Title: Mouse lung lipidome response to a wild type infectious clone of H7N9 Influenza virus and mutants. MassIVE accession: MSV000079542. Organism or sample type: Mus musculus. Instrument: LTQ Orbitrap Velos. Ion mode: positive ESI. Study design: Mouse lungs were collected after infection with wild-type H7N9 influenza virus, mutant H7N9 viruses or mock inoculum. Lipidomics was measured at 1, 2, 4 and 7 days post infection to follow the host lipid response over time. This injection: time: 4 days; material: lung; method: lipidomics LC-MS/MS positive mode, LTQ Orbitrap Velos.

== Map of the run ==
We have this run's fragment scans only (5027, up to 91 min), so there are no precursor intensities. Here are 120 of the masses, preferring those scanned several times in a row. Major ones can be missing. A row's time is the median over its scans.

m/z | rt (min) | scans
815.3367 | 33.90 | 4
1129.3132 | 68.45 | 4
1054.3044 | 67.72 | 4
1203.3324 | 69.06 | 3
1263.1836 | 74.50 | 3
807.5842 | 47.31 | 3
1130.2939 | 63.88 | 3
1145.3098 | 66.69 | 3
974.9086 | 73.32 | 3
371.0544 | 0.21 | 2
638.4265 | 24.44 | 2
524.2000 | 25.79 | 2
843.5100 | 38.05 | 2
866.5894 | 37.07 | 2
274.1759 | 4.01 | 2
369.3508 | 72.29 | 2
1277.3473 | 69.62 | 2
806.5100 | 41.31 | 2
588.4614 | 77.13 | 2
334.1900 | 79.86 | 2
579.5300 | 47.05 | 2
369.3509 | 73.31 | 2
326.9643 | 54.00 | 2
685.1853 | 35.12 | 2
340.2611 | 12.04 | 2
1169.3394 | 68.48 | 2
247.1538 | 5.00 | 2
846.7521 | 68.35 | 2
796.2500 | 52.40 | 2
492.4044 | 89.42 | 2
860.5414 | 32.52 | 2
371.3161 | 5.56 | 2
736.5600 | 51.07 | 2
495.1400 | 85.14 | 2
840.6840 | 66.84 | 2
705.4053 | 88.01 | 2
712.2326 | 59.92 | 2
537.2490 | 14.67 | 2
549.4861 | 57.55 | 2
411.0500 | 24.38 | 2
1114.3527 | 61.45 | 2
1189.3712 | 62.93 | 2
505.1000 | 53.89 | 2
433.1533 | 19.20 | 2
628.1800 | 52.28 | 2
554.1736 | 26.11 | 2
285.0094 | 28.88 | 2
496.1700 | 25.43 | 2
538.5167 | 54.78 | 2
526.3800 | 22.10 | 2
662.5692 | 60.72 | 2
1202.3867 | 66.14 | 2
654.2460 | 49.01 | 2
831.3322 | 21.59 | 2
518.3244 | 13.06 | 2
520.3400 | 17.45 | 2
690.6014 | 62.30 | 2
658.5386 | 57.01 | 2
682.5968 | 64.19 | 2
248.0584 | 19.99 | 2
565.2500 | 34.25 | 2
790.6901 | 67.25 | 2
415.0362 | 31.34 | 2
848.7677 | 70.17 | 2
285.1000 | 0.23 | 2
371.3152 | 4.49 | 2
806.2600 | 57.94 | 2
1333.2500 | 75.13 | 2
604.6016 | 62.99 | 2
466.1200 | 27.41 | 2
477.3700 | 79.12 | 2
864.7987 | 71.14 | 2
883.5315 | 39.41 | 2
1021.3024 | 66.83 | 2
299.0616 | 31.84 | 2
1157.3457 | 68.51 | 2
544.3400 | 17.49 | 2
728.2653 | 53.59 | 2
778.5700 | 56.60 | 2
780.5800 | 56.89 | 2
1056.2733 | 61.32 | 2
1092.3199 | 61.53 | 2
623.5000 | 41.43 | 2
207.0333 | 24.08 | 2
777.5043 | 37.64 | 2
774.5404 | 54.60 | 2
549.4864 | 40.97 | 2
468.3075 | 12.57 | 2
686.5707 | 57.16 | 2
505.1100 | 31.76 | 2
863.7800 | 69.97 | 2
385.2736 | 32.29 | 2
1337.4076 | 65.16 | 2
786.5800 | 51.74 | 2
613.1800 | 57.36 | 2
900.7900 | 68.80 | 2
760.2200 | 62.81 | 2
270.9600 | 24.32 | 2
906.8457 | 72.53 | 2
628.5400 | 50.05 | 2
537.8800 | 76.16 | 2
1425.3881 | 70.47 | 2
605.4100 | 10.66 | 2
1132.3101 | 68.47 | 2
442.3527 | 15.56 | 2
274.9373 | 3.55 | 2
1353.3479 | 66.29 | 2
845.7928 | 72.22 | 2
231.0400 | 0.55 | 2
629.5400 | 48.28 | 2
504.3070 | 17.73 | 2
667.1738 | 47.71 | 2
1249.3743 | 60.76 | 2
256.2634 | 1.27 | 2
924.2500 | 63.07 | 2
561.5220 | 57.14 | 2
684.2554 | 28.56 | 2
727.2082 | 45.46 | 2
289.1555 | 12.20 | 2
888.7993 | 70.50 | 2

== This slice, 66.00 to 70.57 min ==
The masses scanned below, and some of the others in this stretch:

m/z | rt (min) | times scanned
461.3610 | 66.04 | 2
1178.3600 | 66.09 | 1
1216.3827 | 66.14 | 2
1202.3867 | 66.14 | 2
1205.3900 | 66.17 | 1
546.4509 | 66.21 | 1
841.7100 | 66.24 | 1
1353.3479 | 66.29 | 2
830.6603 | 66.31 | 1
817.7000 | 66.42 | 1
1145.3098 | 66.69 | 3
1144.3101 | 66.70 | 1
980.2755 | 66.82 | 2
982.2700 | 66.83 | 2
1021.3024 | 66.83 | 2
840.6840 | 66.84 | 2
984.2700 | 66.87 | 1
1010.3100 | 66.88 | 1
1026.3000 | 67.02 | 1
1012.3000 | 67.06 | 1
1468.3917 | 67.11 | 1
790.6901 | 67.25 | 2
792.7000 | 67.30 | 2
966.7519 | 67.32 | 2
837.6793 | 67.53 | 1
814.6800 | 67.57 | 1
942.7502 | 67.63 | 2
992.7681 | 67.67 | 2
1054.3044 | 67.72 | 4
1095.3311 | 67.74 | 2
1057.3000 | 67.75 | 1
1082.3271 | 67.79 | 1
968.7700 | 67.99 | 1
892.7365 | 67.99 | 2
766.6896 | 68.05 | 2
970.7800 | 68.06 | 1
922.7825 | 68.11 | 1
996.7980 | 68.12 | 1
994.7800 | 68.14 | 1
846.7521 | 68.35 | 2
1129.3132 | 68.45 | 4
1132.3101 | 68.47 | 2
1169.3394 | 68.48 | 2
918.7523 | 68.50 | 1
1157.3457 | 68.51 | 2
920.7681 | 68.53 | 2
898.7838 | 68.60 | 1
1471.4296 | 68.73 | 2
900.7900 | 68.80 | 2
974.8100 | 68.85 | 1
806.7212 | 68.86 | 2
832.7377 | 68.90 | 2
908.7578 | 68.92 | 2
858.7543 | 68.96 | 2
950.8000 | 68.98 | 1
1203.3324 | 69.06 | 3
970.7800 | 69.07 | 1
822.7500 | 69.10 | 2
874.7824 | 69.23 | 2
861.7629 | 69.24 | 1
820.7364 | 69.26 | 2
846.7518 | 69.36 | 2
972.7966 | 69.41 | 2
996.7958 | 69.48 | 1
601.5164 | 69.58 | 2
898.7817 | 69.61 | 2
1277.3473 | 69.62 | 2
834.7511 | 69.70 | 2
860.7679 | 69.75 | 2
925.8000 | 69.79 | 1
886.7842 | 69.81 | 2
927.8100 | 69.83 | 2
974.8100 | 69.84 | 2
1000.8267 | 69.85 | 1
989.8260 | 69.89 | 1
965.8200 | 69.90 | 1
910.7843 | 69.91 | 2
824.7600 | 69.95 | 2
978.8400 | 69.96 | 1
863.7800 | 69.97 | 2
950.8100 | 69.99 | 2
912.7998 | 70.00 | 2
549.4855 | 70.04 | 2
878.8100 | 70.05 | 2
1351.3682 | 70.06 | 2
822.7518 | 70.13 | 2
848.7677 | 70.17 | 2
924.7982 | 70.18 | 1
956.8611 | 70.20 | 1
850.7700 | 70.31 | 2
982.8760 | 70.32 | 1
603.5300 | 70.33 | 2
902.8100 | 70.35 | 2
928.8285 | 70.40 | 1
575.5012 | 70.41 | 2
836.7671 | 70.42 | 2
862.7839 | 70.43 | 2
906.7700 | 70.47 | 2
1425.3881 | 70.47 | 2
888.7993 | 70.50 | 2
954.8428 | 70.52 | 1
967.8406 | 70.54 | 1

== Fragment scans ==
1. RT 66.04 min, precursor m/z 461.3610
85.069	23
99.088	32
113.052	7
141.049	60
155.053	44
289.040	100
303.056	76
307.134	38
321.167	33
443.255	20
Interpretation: Best ion formula, uncertain: C29H49O4+. This scan alone may not settle the call. Some main peaks are unassigned, so the spectrum may be mixed.

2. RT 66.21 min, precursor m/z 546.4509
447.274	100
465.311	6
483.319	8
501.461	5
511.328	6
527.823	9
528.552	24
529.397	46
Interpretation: Best ion formula, uncertain: C34H60NO4+. This scan alone may not settle the call. Some main peaks are unassigned, so the spectrum may be mixed.

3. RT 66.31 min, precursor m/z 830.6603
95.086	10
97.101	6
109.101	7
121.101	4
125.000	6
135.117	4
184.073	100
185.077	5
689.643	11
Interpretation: Ion formula C47H93NO8P+; adduct and structure open. Class: Glycerophospholipids.
Peak assignments:
- 689.643 C45H85O4+
- 184.073 C5H15NO4P+
- 135.117 C10H15+
- 125.000 C2H6O4P+
- 121.101 C9H13+
- 109.101 C8H13+
- 97.101 C7H13+
- 95.086 C7H11+

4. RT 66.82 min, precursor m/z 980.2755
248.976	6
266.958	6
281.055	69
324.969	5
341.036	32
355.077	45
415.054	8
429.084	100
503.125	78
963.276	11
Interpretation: Likely siloxane background ion. This scan alone may not settle the call.

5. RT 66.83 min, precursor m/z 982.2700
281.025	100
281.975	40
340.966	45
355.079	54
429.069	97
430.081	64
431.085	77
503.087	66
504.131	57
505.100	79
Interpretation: Likely siloxane background ion. This scan alone may not settle the call.

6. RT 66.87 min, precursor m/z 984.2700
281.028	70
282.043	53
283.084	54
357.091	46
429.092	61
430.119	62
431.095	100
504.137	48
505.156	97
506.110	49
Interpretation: Likely siloxane background ion. This scan alone may not settle the call.

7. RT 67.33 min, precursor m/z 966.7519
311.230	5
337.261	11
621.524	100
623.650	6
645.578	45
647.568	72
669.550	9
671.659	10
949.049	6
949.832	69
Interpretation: Best ion formula, uncertain: C63H100NO6+.

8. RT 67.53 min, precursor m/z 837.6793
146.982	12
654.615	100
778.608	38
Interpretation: Likely the lipid SM 42:1;O2 (C47H95N2O6P, [M+Na]+).
Peak assignments:
- 778.608 C44H86NNaO6P+
- 146.982 C2H5NaO4P+

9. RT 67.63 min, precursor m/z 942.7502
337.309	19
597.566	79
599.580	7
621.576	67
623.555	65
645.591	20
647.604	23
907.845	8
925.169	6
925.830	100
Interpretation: Ion formula C61H100NO6+; adduct and structure open. This scan alone may not settle the call.

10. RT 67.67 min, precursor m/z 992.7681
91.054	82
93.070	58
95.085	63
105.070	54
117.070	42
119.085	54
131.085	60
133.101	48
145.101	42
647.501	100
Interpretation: Lipid: TG 62:14 (C65H98O6, [M+NH4]+). Sum composition; the individual chains are not resolved.
Peak assignments:
- 647.501 C43H67O4+
- 145.101 C11H13+
- 133.101 C10H13+
- 131.085 C10H11+
- 119.085 C9H11+
- 117.070 C9H9+
- 105.070 C8H9+
- 95.085 C7H11+
- 93.070 C7H9+
- 91.054 C7H7+

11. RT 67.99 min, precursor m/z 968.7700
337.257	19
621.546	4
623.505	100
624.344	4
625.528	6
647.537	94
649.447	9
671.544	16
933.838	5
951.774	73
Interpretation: Best ion formula, uncertain: C63H102NO6+.
Peak assignments:
- 649.447 C41H61O6+
- 647.537 C44H71O3+
- 623.505 C41H67O4+
- 621.546 C39H73O5+

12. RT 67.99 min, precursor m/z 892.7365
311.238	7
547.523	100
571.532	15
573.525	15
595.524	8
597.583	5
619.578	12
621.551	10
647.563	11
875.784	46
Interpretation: Ion C57H98NO6+, likely [M+NH4]+ of C57H94O6; structure open. Class: Glycerolipids. This scan alone may not settle the call.
Peak assignments:
- 619.578 C44H75O+
- 597.583 C38H77O4+
- 573.525 C38H69O3+
- 571.532 C38H69NO2+•
- 547.523 C40H67+
- 311.238 C22H31O+

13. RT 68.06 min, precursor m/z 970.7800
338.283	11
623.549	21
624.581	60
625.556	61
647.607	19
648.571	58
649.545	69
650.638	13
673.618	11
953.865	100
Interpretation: Best ion formula, uncertain: C63H104NO6+. This scan alone may not settle the call.
Peak assignments:
- 673.618 C47H79NO+•
- 650.638 C46H82O+•
- 649.545 C43H71NO3+•
- 648.571 C44H74NO2+
- 625.556 C42H73O3+
- 624.581 C43H76O2+•
- 338.283 C24H36N+

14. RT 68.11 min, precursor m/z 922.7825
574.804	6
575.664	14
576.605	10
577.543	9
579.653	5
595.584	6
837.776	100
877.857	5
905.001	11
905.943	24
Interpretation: Best ion formula, uncertain: C59H104NO6+.

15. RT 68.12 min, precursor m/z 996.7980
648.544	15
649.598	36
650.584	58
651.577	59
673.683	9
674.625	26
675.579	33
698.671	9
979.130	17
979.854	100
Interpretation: Best ion formula, uncertain: C65H106NO6+.
Peak assignments:
- 675.579 C42H77NO5+•
- 674.625 C47H80NO+
- 673.683 C46H89O2+

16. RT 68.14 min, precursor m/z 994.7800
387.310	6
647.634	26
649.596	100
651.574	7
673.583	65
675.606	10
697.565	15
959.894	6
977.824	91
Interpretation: Best ion formula, uncertain: C65H104NO6+. This scan alone may not settle the call.

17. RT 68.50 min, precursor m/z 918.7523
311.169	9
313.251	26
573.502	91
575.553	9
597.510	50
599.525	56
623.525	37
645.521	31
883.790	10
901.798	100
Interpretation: Best ion formula, uncertain: C59H100NO6+. Class: Glycerolipids.
Peak assignments:
- 623.525 C38H71O6+
- 599.525 C36H71O6+
- 597.510 C36H69O6+
- 575.553 C42H71+
- 573.502 C41H65O+

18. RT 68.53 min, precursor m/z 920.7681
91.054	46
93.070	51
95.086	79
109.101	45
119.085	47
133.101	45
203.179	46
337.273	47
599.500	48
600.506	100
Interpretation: Level 3: TG 56:8 | C59H98O6 | [M+NH4]+. Sum composition; the individual chains are not resolved.
Peak assignments:
- 599.500 C39H67O4+
- 337.273 C21H37O3+
- 203.179 C15H23+
- 133.101 C10H13+
- 119.085 C9H11+
- 109.101 C8H13+
- 95.086 C7H11+
- 93.070 C7H9+
- 91.054 C7H7+

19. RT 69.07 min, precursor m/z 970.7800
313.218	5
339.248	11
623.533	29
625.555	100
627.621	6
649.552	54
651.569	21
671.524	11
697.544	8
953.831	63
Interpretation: Best ion formula, uncertain: C63H104NO6+.

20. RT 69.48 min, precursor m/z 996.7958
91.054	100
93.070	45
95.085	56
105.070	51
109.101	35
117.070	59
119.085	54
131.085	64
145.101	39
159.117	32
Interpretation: Best ion formula, uncertain: C65H106NO6+.
Peak assignments:
- 159.117 C12H15+
- 145.101 C11H13+
- 131.085 C10H11+
- 119.085 C9H11+
- 117.070 C9H9+
- 109.101 C8H13+
- 105.070 C8H9+
- 95.085 C7H11+
- 93.070 C7H9+
- 91.054 C7H7+

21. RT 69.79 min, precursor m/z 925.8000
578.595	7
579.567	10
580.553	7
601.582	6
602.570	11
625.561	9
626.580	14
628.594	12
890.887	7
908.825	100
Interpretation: Best ion formula, uncertain: C59H106NO6+. The selected precursor is its M+1 isotope peak.

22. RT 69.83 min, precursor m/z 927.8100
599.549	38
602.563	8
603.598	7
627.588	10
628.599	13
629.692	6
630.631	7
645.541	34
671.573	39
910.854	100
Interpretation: Best ion formula, uncertain: C58H107N2O6+. This ion alone may not settle the call.

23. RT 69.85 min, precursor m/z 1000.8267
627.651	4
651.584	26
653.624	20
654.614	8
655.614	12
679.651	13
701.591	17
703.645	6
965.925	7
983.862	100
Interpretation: Ion formula C65H110NO6+; adduct and structure open. This scan alone may not settle the call. Some main peaks are unassigned, so the spectrum may be mixed.

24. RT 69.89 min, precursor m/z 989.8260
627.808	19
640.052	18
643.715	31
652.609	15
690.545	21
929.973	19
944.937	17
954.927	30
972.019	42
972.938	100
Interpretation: Best ion formula, uncertain: C63H109N2O6+. This ion alone may not settle the call.

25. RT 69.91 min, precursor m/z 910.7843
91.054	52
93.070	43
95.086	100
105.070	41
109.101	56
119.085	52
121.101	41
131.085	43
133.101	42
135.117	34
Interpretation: Ion C58H104NO6+, likely [M+NH4]+ of C58H100O6; structure open. Class: Glycerolipids.
Peak assignments:
- 135.117 C10H15+
- 133.101 C10H13+
- 131.085 C10H11+
- 121.101 C9H13+
- 119.085 C9H11+
- 109.101 C8H13+
- 105.070 C8H9+
- 95.086 C7H11+
- 93.070 C7H9+
- 91.054 C7H7+

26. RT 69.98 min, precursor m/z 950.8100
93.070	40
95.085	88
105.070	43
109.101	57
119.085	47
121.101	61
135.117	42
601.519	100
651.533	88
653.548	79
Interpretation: Ion formula C61H108NO6+; adduct and structure open. Class: Glycerolipids.
Peak assignments:
- 653.548 C43H73O4+
- 651.533 C43H71O4+
- 601.519 C39H69O4+
- 135.117 C10H15+
- 121.101 C9H13+
- 119.085 C9H11+
- 109.101 C8H13+
- 105.070 C8H9+
- 95.085 C7H11+
- 93.070 C7H9+

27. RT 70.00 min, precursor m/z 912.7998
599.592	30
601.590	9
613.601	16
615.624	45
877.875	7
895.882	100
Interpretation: Best ion formula, uncertain: C58H106NO6+. Some main peaks are unassigned, so the spectrum may be mixed.

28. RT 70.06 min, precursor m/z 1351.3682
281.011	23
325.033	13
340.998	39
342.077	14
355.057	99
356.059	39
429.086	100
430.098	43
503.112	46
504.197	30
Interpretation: Likely siloxane background ion. This scan alone may not settle the call.

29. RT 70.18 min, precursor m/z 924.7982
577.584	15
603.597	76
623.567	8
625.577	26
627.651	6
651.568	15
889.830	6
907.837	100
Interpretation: Best ion formula, uncertain: C59H106NO6+.
Peak assignments:
- 651.568 C44H75O3+
- 625.577 C39H77O5+

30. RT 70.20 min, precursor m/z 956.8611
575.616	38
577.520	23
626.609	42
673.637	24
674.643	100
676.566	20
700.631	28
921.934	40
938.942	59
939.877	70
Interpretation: Ion formula C61H114NO6+; adduct and structure open.

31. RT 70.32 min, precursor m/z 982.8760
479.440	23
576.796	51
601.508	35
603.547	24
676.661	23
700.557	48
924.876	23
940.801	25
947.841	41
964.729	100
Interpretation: Best ion formula, uncertain: C63H116NO6+.

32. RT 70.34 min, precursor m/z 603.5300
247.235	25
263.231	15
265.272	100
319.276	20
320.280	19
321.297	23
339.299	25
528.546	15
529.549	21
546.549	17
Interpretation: Ion formula C39H71O4+; adduct and structure open. This scan alone may not settle the call. Some main peaks are unassigned, so the spectrum may be mixed.

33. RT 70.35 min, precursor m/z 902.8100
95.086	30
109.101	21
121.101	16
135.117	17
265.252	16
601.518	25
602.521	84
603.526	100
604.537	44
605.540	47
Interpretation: Best ion formula, uncertain: C57H108NO6+. This scan alone may not settle the call.

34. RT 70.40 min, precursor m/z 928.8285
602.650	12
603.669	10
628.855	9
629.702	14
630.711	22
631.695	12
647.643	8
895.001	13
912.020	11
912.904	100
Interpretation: Best ion formula, uncertain: C59H110NO6+. Some main peaks are unassigned, so the spectrum may be mixed.

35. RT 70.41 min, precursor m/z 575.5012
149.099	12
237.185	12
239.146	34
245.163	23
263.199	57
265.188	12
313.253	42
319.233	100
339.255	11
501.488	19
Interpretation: Ion formula C37H67O4+; adduct and structure open. This scan alone may not settle the call.

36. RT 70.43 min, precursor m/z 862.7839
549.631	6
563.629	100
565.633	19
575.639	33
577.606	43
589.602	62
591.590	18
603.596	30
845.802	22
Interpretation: Best ion formula, uncertain: C54H104NO6+. This scan alone may not settle the call.

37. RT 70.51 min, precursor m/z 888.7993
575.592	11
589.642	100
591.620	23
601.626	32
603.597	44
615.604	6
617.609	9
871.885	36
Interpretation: Ion formula C56H106NO6+; adduct and structure open. This scan alone may not settle the call.

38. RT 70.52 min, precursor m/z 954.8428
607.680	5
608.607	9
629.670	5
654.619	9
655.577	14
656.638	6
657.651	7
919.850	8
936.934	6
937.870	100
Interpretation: Best ion formula, uncertain: C61H112NO6+. This scan alone may not settle the call. Some main peaks are unassigned, so the spectrum may be mixed.

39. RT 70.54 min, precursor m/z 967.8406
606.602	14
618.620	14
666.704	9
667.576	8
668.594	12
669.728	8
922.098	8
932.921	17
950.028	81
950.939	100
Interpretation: Best ion formula, uncertain: C61H111N2O6+. This ion alone may not settle the call.

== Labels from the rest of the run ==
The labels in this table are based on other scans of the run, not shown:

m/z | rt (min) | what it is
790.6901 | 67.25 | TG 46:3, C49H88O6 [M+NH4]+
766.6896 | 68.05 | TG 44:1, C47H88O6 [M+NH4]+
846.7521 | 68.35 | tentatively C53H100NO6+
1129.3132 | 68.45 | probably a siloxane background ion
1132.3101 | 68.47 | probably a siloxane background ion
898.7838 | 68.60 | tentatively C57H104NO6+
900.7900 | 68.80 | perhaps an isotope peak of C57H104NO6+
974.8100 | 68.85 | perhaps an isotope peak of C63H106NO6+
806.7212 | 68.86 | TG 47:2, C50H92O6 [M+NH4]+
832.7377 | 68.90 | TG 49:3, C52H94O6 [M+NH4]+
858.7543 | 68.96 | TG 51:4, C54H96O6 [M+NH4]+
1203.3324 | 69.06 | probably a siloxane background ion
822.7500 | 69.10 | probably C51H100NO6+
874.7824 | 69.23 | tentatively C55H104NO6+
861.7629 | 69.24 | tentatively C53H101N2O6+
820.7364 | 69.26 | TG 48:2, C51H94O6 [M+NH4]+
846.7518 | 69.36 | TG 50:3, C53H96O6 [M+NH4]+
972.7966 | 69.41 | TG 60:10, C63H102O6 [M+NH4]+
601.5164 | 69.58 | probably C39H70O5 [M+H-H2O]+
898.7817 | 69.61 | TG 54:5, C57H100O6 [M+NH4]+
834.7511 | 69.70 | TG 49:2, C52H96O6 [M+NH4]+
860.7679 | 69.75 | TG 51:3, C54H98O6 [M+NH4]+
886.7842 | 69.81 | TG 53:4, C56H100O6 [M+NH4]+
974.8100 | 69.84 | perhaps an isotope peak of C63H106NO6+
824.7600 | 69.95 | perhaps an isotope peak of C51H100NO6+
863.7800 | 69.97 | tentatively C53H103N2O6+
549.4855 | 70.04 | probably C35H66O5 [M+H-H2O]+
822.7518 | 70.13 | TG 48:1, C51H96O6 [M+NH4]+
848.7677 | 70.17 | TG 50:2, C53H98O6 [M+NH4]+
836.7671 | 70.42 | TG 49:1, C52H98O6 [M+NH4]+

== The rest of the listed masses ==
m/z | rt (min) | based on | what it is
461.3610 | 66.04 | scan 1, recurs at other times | tentatively C29H49O4+ (the spectrum may be mixed) (perhaps background, or a peak's tail)
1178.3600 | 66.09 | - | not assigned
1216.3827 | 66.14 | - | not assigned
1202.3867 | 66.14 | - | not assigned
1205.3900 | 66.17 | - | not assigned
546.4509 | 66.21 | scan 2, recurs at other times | tentatively C34H60NO4+ (the spectrum may be mixed) (perhaps background, or a peak's tail)
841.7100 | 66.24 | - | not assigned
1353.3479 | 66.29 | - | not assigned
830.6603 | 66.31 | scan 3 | C47H93NO8P+
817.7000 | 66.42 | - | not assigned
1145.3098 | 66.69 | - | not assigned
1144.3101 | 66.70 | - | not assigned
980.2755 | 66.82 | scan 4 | probably a siloxane background ion
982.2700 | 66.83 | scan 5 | probably a siloxane background ion
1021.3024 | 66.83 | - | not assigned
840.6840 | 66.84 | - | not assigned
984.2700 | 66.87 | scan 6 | probably a siloxane background ion
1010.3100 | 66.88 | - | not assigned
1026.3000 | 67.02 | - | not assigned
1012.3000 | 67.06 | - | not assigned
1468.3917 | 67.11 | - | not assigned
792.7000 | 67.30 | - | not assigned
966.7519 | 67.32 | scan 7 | tentatively C63H100NO6+
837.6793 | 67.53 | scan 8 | likely SM 42:1;O2, C47H95N2O6P [M+Na]+
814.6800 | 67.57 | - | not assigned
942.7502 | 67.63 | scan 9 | probably C61H100NO6+
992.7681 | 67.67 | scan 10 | TG 62:14, C65H98O6 [M+NH4]+
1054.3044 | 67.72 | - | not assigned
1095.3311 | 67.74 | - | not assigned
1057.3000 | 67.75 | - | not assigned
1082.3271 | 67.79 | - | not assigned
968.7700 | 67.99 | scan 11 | tentatively C63H102NO6+
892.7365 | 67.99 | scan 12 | probably C57H94O6 [M+NH4]+
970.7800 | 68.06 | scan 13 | tentatively C63H104NO6+
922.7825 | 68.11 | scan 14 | tentatively C59H104NO6+
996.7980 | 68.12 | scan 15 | tentatively C65H106NO6+
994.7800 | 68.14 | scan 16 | tentatively C65H104NO6+
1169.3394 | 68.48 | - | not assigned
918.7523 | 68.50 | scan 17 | tentatively C59H100NO6+
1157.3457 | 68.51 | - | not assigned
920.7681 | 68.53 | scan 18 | TG 56:8, C59H98O6 [M+NH4]+
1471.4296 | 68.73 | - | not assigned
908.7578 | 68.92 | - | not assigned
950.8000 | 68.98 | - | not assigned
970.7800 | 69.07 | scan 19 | tentatively C63H104NO6+
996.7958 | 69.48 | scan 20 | tentatively C65H106NO6+
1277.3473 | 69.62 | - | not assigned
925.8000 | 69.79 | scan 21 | perhaps an isotope peak of C59H106NO6+
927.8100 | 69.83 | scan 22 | tentatively C58H107N2O6+
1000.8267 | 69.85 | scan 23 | probably C65H110NO6+ (the spectrum may be mixed)
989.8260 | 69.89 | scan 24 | tentatively C63H109N2O6+
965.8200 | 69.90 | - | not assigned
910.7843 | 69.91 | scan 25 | probably C58H100O6 [M+NH4]+
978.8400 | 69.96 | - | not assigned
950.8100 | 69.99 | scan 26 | C61H108NO6+
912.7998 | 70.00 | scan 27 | tentatively C58H106NO6+ (the spectrum may be mixed)
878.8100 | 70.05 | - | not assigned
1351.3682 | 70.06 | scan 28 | probably a siloxane background ion
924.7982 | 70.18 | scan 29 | tentatively C59H106NO6+
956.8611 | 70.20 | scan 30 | probably C61H114NO6+
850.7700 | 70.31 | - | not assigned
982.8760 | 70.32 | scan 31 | tentatively C63H116NO6+
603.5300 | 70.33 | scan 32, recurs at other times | probably C39H71O4+ (the spectrum may be mixed) (perhaps background, or a peak's tail)
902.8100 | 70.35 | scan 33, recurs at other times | tentatively C57H108NO6+ (perhaps background, or a peak's tail)
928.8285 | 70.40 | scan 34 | tentatively C59H110NO6+ (the spectrum may be mixed)
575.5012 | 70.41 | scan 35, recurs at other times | probably C37H67O4+ (perhaps background, or a peak's tail)
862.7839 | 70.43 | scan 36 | tentatively C54H104NO6+
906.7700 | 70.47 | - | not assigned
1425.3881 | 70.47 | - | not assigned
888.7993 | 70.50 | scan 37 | probably C56H106NO6+
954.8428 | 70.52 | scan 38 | tentatively C61H112NO6+ (the spectrum may be mixed)
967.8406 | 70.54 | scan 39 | tentatively C61H111N2O6+